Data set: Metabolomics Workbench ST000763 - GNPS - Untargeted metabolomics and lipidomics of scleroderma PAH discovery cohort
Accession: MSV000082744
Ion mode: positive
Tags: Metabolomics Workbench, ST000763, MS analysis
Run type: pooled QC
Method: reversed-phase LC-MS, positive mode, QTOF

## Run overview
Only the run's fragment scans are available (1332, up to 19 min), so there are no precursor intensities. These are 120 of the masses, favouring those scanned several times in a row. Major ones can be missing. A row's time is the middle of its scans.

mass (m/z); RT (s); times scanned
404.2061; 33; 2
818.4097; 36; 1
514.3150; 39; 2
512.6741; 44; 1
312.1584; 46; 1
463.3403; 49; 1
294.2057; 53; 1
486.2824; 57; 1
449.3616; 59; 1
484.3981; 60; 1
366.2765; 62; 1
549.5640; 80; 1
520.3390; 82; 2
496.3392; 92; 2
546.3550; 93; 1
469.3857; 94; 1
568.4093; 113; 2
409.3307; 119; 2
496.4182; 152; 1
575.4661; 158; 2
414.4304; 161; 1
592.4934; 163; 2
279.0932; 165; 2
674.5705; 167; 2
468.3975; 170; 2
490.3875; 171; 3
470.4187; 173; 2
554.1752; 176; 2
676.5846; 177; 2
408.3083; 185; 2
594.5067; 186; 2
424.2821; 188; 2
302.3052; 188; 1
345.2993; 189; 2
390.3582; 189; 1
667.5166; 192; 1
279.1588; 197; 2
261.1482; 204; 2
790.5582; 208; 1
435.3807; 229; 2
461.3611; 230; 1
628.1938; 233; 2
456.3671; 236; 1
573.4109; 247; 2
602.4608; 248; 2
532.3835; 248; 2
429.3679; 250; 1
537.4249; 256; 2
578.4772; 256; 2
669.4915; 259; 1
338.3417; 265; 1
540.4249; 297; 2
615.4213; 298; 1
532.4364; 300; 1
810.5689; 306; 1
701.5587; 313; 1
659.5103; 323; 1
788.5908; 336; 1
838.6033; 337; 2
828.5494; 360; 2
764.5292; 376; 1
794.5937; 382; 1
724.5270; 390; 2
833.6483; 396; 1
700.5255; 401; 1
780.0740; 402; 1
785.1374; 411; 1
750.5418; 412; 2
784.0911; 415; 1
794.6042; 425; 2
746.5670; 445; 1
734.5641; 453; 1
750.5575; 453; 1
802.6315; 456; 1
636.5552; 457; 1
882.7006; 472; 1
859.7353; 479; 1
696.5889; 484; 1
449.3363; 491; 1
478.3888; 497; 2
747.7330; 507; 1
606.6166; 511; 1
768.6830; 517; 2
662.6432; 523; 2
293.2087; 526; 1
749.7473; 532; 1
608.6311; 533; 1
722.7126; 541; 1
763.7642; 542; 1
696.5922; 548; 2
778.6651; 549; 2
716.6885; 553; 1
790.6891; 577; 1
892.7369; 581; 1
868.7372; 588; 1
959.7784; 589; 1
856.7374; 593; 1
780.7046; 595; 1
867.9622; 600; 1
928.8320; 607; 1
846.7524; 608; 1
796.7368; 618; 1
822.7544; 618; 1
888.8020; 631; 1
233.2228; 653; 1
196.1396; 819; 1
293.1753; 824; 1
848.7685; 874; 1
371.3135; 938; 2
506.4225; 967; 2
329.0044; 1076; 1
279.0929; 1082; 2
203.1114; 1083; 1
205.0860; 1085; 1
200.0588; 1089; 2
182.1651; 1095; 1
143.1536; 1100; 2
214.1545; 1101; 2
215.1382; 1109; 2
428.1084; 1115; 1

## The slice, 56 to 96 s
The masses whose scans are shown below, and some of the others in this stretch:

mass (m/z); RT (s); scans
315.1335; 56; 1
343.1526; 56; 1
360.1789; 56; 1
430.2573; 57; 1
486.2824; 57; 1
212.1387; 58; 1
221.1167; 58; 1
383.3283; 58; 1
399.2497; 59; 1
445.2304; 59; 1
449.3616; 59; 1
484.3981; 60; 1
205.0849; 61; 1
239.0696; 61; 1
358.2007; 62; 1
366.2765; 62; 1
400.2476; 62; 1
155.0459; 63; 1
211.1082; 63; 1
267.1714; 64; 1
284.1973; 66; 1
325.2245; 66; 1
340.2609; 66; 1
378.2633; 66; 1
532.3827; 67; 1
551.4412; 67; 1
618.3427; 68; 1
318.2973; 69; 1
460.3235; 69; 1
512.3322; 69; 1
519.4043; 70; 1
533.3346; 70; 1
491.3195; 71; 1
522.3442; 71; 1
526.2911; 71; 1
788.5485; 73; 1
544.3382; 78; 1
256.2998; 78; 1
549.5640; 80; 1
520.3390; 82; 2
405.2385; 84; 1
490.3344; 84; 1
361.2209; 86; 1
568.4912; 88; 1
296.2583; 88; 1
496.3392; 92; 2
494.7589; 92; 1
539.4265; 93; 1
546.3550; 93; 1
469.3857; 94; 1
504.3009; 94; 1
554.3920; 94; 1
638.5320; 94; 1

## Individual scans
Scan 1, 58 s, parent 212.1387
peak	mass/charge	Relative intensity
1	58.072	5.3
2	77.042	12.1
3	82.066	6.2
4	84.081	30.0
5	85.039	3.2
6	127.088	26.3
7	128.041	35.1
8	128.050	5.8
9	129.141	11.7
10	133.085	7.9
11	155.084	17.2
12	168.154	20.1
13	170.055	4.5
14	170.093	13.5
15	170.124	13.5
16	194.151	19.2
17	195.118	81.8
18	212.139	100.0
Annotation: Precursor loses C3H6 to 170.093. Small ions: 127.088 C6H11N2O+, 84.081 C5H10N+. Commonly read as 84.081 (lysine or pipecolate immonium), though other structures fit.

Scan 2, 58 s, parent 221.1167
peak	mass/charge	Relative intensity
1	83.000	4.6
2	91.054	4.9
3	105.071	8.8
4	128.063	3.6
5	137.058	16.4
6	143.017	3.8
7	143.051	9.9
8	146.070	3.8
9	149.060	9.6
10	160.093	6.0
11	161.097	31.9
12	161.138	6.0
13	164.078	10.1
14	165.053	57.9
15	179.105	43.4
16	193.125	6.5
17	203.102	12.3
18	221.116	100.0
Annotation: Ion formula C13H17O3+; adduct and structure open. This scan alone may not settle the call.

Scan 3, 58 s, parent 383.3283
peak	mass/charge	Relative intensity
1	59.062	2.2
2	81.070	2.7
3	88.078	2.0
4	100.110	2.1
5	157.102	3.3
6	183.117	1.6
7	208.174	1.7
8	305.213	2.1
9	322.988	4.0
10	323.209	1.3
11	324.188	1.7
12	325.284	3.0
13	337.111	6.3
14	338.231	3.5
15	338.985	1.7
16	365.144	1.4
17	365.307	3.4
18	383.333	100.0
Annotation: Small ions: 157.102 C12H13+, 81.070 C6H9+.

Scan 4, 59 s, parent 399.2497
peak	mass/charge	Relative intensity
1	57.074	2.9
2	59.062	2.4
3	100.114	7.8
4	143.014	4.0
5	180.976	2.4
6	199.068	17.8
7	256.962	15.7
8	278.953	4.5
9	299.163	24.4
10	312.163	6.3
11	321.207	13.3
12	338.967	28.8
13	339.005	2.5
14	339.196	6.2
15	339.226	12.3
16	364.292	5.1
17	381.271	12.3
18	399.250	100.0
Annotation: Ion formula C18H40O7P+; adduct and structure open.

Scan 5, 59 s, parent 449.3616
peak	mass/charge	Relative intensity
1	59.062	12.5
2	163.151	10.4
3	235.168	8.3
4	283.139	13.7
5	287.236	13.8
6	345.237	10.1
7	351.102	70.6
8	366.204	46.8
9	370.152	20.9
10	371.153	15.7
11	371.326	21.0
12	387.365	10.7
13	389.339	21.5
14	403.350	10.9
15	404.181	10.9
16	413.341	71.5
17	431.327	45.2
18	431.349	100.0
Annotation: Best ion formula, uncertain: C28H49O4+. Another ion of the same compound would help confirm this.

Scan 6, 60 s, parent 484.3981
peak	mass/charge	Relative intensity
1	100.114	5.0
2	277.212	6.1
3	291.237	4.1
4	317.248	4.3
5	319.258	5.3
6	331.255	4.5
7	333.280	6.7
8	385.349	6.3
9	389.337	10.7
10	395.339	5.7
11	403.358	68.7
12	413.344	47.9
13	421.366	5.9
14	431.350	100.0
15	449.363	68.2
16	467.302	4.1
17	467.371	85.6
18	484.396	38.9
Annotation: Best ion formula, uncertain: C28H54NO5+. Another ion of the same compound would help confirm this.

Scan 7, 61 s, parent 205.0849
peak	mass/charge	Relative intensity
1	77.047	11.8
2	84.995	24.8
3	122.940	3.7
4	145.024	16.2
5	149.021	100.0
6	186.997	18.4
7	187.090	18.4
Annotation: Ion formula C12H13O3+; adduct and structure open. This scan alone may not settle the call. Much of the strong signal is not assigned to this ion.

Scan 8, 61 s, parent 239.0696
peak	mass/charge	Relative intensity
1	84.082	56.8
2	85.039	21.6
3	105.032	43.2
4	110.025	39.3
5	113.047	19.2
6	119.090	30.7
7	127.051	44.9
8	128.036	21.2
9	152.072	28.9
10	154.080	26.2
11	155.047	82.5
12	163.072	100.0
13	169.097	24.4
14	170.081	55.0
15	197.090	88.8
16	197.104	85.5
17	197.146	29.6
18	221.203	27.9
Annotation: Small ions: 85.039 C3H5N2O+, 84.082 C5H10N+. Commonly read as 84.082 (lysine or pipecolate immonium), though other structures fit.

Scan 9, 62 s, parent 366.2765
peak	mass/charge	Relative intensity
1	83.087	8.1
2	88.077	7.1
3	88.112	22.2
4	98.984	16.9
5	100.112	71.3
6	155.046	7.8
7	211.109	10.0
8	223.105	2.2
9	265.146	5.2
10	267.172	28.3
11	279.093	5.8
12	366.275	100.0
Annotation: Best ion formula, uncertain: C18H41NO4P+. Confidence 0.69. Likely class: Organic phosphoric acids and derivatives.
Peak formulas, by exact mass: 366.275: precursor; 267.172: C12H28O4P+ (C6H13N lost); 155.046: C4H12O4P+; 100.112: C6H14N+; 98.984: H4O4P+; 88.112: C5H14N+; 83.087: C6H11+

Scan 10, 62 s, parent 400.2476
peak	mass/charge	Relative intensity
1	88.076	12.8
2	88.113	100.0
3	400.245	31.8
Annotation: Tentative formulas, best first: C24H34NO4+ 0.81. Top candidate: [M+H]+ of C24H33NO4. Assuming C24H34NO4+: fragment formulas: 88.113 C5H14N+, 88.076 C4H10NO+.

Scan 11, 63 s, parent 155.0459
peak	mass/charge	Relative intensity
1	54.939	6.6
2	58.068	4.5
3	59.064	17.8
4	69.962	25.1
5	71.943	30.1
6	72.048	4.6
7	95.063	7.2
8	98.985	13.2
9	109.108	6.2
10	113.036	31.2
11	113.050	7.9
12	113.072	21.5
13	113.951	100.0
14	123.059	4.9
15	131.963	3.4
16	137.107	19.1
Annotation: Reads as inorganic or metal-containing ion. Confidence 0.80.

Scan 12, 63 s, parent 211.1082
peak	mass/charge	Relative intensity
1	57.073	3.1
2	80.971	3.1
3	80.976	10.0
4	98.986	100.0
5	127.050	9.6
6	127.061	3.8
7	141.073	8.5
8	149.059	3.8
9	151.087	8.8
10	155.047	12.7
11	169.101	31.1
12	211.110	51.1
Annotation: Ion formula C8H20O4P+; adduct and structure open. This scan alone may not settle the call. Much of the strong signal is not assigned to this ion.

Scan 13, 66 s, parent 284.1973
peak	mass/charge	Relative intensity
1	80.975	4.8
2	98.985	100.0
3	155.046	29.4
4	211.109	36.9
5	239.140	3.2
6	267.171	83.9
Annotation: Tributyl phosphate, CCCCOP(=O)(OCCCC)OCCCC; C12H27O4P, [M+NH4]+. No standard was run. Confidence 0.96. Likely class: Organic phosphoric acids and derivatives.
Peak formulas, by exact mass: 267.171: C12H28O4P+ (NH3 lost); 211.109: C8H20O4P+ (piece *OP(=O)(OCCCC)OCCCC); 98.985: H4O4P+; 80.975: H2O3P+
Candidates for C12H27O4P [M+NH4]+, with the chance of each: Tributyl phosphate, CCCCOP(=O)(OCCCC)OCCCC: 0.96; something else: 0.04

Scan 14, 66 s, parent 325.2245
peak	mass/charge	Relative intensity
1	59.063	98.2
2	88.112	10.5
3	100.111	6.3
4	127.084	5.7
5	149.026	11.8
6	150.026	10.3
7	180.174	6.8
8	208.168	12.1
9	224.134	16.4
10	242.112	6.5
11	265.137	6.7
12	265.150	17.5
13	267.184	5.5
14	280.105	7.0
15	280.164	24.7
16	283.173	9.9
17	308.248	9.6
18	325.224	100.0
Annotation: Best ion formula, uncertain: C14H34N2O4P+. Another ion of the same compound would help confirm this.

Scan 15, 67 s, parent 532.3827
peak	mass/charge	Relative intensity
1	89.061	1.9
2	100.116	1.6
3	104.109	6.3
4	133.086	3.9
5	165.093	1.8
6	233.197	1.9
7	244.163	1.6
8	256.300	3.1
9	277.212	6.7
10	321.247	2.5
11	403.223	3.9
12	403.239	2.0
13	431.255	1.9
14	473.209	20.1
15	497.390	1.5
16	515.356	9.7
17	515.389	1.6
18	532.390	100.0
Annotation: Small ions: 133.086 C6H13O3+, 89.061 C4H9O2+. Commonly read as 133.086 (polyethylene glycol unit), though other structures fit.

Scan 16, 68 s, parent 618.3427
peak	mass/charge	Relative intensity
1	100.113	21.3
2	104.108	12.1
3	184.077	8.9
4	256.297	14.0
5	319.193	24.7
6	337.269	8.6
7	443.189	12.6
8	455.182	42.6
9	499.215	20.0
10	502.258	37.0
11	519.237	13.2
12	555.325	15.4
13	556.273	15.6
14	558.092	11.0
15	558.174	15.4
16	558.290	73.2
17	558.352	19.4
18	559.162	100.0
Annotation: Small ions: 104.108 C5H14NO+, 100.113 C6H14N+.

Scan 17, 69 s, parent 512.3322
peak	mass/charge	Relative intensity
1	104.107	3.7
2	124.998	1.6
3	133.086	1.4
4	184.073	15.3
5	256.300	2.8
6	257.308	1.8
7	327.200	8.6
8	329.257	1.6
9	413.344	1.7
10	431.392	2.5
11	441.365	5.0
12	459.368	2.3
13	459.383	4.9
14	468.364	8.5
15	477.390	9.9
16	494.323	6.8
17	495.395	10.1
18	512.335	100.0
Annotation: Best ion formula, uncertain: C24H51NO8P+.

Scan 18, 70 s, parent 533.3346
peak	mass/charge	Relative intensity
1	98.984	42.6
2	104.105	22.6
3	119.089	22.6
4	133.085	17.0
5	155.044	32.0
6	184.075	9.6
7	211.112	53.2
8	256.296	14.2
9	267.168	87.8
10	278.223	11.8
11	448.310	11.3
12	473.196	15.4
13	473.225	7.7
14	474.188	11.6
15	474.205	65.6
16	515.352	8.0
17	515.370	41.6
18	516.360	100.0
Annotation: Elutes with scan 13, and the two masses fit one molecule, C12H27O4P, as [M+NH4]+ there and [2M+H]+ here. So this ion is probably C24H55O8P2+.

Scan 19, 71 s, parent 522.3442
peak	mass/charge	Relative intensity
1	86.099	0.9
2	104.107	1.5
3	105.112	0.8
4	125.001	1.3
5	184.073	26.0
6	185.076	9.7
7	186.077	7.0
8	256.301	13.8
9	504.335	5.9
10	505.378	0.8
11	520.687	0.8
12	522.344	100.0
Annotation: A weak lead: LPC 18:2, C26H50NO7P, [M+H]+. What was isolated is the M+2 isotope of that ion. Confidence 0.62.

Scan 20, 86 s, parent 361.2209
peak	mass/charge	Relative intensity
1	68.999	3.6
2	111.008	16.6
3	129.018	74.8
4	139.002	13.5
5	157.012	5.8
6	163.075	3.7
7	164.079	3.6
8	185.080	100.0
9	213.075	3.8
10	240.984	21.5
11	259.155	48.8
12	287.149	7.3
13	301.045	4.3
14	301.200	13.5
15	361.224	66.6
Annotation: Likely Tributyl citrate, CCCCOC(=O)CC(O)(CC(=O)OCCCC)C(=O)OCCCC (C18H32O7, [M+H]+). Confidence 0.88. Likely class: Carboxylic acids and derivatives.
Peak formulas, by exact mass: 361.224: precursor; 301.200: C16H29O5+ (C2H4O2 lost); 287.149: C14H23O6+ (C4H10O lost); 259.155: C13H23O5+; 185.080: C9H13O4+; 129.018: C5H5O4+; 111.008: C5H3O3+
Candidates for C18H32O7 [M+H]+, with the chance of each: Tributyl citrate, CCCCOC(=O)CC(O)(CC(=O)OCCCC)C(=O)OCCCC: 0.88; something else: 0.12

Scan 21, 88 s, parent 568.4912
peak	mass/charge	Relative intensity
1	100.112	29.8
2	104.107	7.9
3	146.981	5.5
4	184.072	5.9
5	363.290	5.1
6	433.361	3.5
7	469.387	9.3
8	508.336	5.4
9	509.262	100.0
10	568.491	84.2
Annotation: Small ions: 104.107 C5H14NO+, 100.112 C6H14N+.

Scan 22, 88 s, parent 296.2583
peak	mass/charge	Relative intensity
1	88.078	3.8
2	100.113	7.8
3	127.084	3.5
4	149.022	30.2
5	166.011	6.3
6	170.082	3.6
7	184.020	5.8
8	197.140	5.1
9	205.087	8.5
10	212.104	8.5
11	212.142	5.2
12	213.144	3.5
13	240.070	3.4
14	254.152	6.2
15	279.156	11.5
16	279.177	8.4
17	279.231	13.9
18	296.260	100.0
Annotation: Best ion formula, uncertain: C18H34NO2+.

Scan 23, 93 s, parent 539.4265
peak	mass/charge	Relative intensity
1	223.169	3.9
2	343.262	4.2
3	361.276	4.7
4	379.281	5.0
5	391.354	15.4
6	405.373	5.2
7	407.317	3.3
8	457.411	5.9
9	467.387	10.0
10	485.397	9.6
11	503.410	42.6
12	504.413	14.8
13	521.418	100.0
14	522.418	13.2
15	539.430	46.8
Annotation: Best ion formula, uncertain: C32H59O6+. This scan alone may not settle the call. Confidence 0.72.
Peak formulas, by exact mass: 539.430: precursor; 521.418: C32H57O5+ (H2O lost); 503.410: C32H55O4+ (2 H2O lost); 467.387: C32H51O2+; 405.373: C27H49O2+
Candidates for C32H58O6 [M+H]+, with the chance of each: 13,20-dioxodotriacontanedioic acid, O=C(O)CCCCCCCCCCCC(=O)CCCCCCC(=O)CCCCCCCCCCCC(=O)O: 0.12; something else: 0.88

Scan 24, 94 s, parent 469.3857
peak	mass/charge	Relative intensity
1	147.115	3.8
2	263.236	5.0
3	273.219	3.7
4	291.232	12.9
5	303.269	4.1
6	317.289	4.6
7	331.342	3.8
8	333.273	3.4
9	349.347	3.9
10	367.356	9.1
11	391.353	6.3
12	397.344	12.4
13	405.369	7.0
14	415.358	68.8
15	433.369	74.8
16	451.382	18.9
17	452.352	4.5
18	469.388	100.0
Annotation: Best ion formula, uncertain: C28H53O5+. This scan alone may not settle the call. Confidence 0.58.
Peak formulas, by exact mass: 469.388: precursor; 451.382: C28H51O4+ (H2O lost); 433.369: C28H49O3+ (2 H2O lost); 415.358: C28H47O2+ (3 H2O lost); 367.356: C24H47O2+; 349.347: C24H45O+

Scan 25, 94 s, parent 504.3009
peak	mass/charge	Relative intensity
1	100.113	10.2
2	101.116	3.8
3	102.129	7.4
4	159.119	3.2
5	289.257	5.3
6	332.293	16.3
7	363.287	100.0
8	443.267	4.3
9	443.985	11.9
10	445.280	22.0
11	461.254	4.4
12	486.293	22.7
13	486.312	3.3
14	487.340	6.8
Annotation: Precursor loses H2O to 486.293. Small ions: 102.129 C6H16N+, 100.113 C6H14N+.

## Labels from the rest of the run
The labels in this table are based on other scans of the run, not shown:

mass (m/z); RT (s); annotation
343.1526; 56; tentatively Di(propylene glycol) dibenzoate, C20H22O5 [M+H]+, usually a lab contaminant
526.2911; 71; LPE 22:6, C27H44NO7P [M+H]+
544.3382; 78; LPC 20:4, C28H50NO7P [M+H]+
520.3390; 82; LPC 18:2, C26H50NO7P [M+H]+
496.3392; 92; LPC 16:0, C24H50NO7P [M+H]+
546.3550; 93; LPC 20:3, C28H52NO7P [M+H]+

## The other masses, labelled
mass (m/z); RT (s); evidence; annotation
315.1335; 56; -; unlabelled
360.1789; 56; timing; probably [M+NH4]+ of the molecule that gives 343.1526 (tentatively Di(propylene glycol) dibenzoate), usually a lab contaminant
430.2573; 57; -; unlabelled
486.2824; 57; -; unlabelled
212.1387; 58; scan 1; unlabelled
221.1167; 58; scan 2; probably C13H17O3+
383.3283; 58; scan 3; unlabelled
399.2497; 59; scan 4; probably C18H40O7P+
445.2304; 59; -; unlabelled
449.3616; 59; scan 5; tentatively C28H49O4+
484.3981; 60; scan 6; tentatively C28H54NO5+
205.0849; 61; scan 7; probably C12H13O3+ (the spectrum may be mixed)
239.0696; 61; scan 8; unlabelled
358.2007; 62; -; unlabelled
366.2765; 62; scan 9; tentatively C18H41NO4P+
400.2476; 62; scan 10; unlabelled
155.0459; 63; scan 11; probably an inorganic or metal-containing ion
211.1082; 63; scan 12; probably C8H20O4P+ (the spectrum may be mixed)
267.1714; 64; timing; probably [M+H]+ of the molecule that gives 284.1973 (Tributyl phosphate), usually a lab contaminant
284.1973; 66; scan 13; Tributyl phosphate, C12H27O4P [M+NH4]+, usually a lab contaminant
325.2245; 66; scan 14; tentatively C14H34N2O4P+
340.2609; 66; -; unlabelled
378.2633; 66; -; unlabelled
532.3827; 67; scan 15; unlabelled
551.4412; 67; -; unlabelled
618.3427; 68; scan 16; unlabelled
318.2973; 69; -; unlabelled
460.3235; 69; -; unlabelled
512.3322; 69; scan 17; tentatively C24H51NO8P+
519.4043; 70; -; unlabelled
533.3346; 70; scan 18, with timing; probably [2M+H]+ of the molecule that gives 284.1973 (Tributyl phosphate), usually a lab contaminant
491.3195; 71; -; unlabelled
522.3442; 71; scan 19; perhaps an isotope peak of C26H51NO7P+
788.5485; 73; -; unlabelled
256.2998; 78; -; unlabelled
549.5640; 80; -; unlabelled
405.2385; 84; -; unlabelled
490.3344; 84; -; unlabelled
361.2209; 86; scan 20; likely Tributyl citrate, C18H32O7 [M+H]+, usually a lab contaminant
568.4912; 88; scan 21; unlabelled
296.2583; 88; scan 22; tentatively C18H34NO2+
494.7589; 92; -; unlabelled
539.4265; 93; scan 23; tentatively C32H59O6+
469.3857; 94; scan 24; tentatively C28H53O5+
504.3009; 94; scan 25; unlabelled
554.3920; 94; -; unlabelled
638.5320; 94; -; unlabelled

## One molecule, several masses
- At 56 s, 2 masses probably come from one molecule, tentatively Di(propylene glycol) dibenzoate (C20H22O5), usually a lab contaminant: 343.1526 [M+H]+ and 360.1789 [M+NH4]+.
- At 66 s, 3 masses probably come from one molecule, Tributyl phosphate (C12H27O4P), usually a lab contaminant: 284.1973 [M+NH4]+, 267.1714 [M+H]+ and 533.3346 [2M+H]+.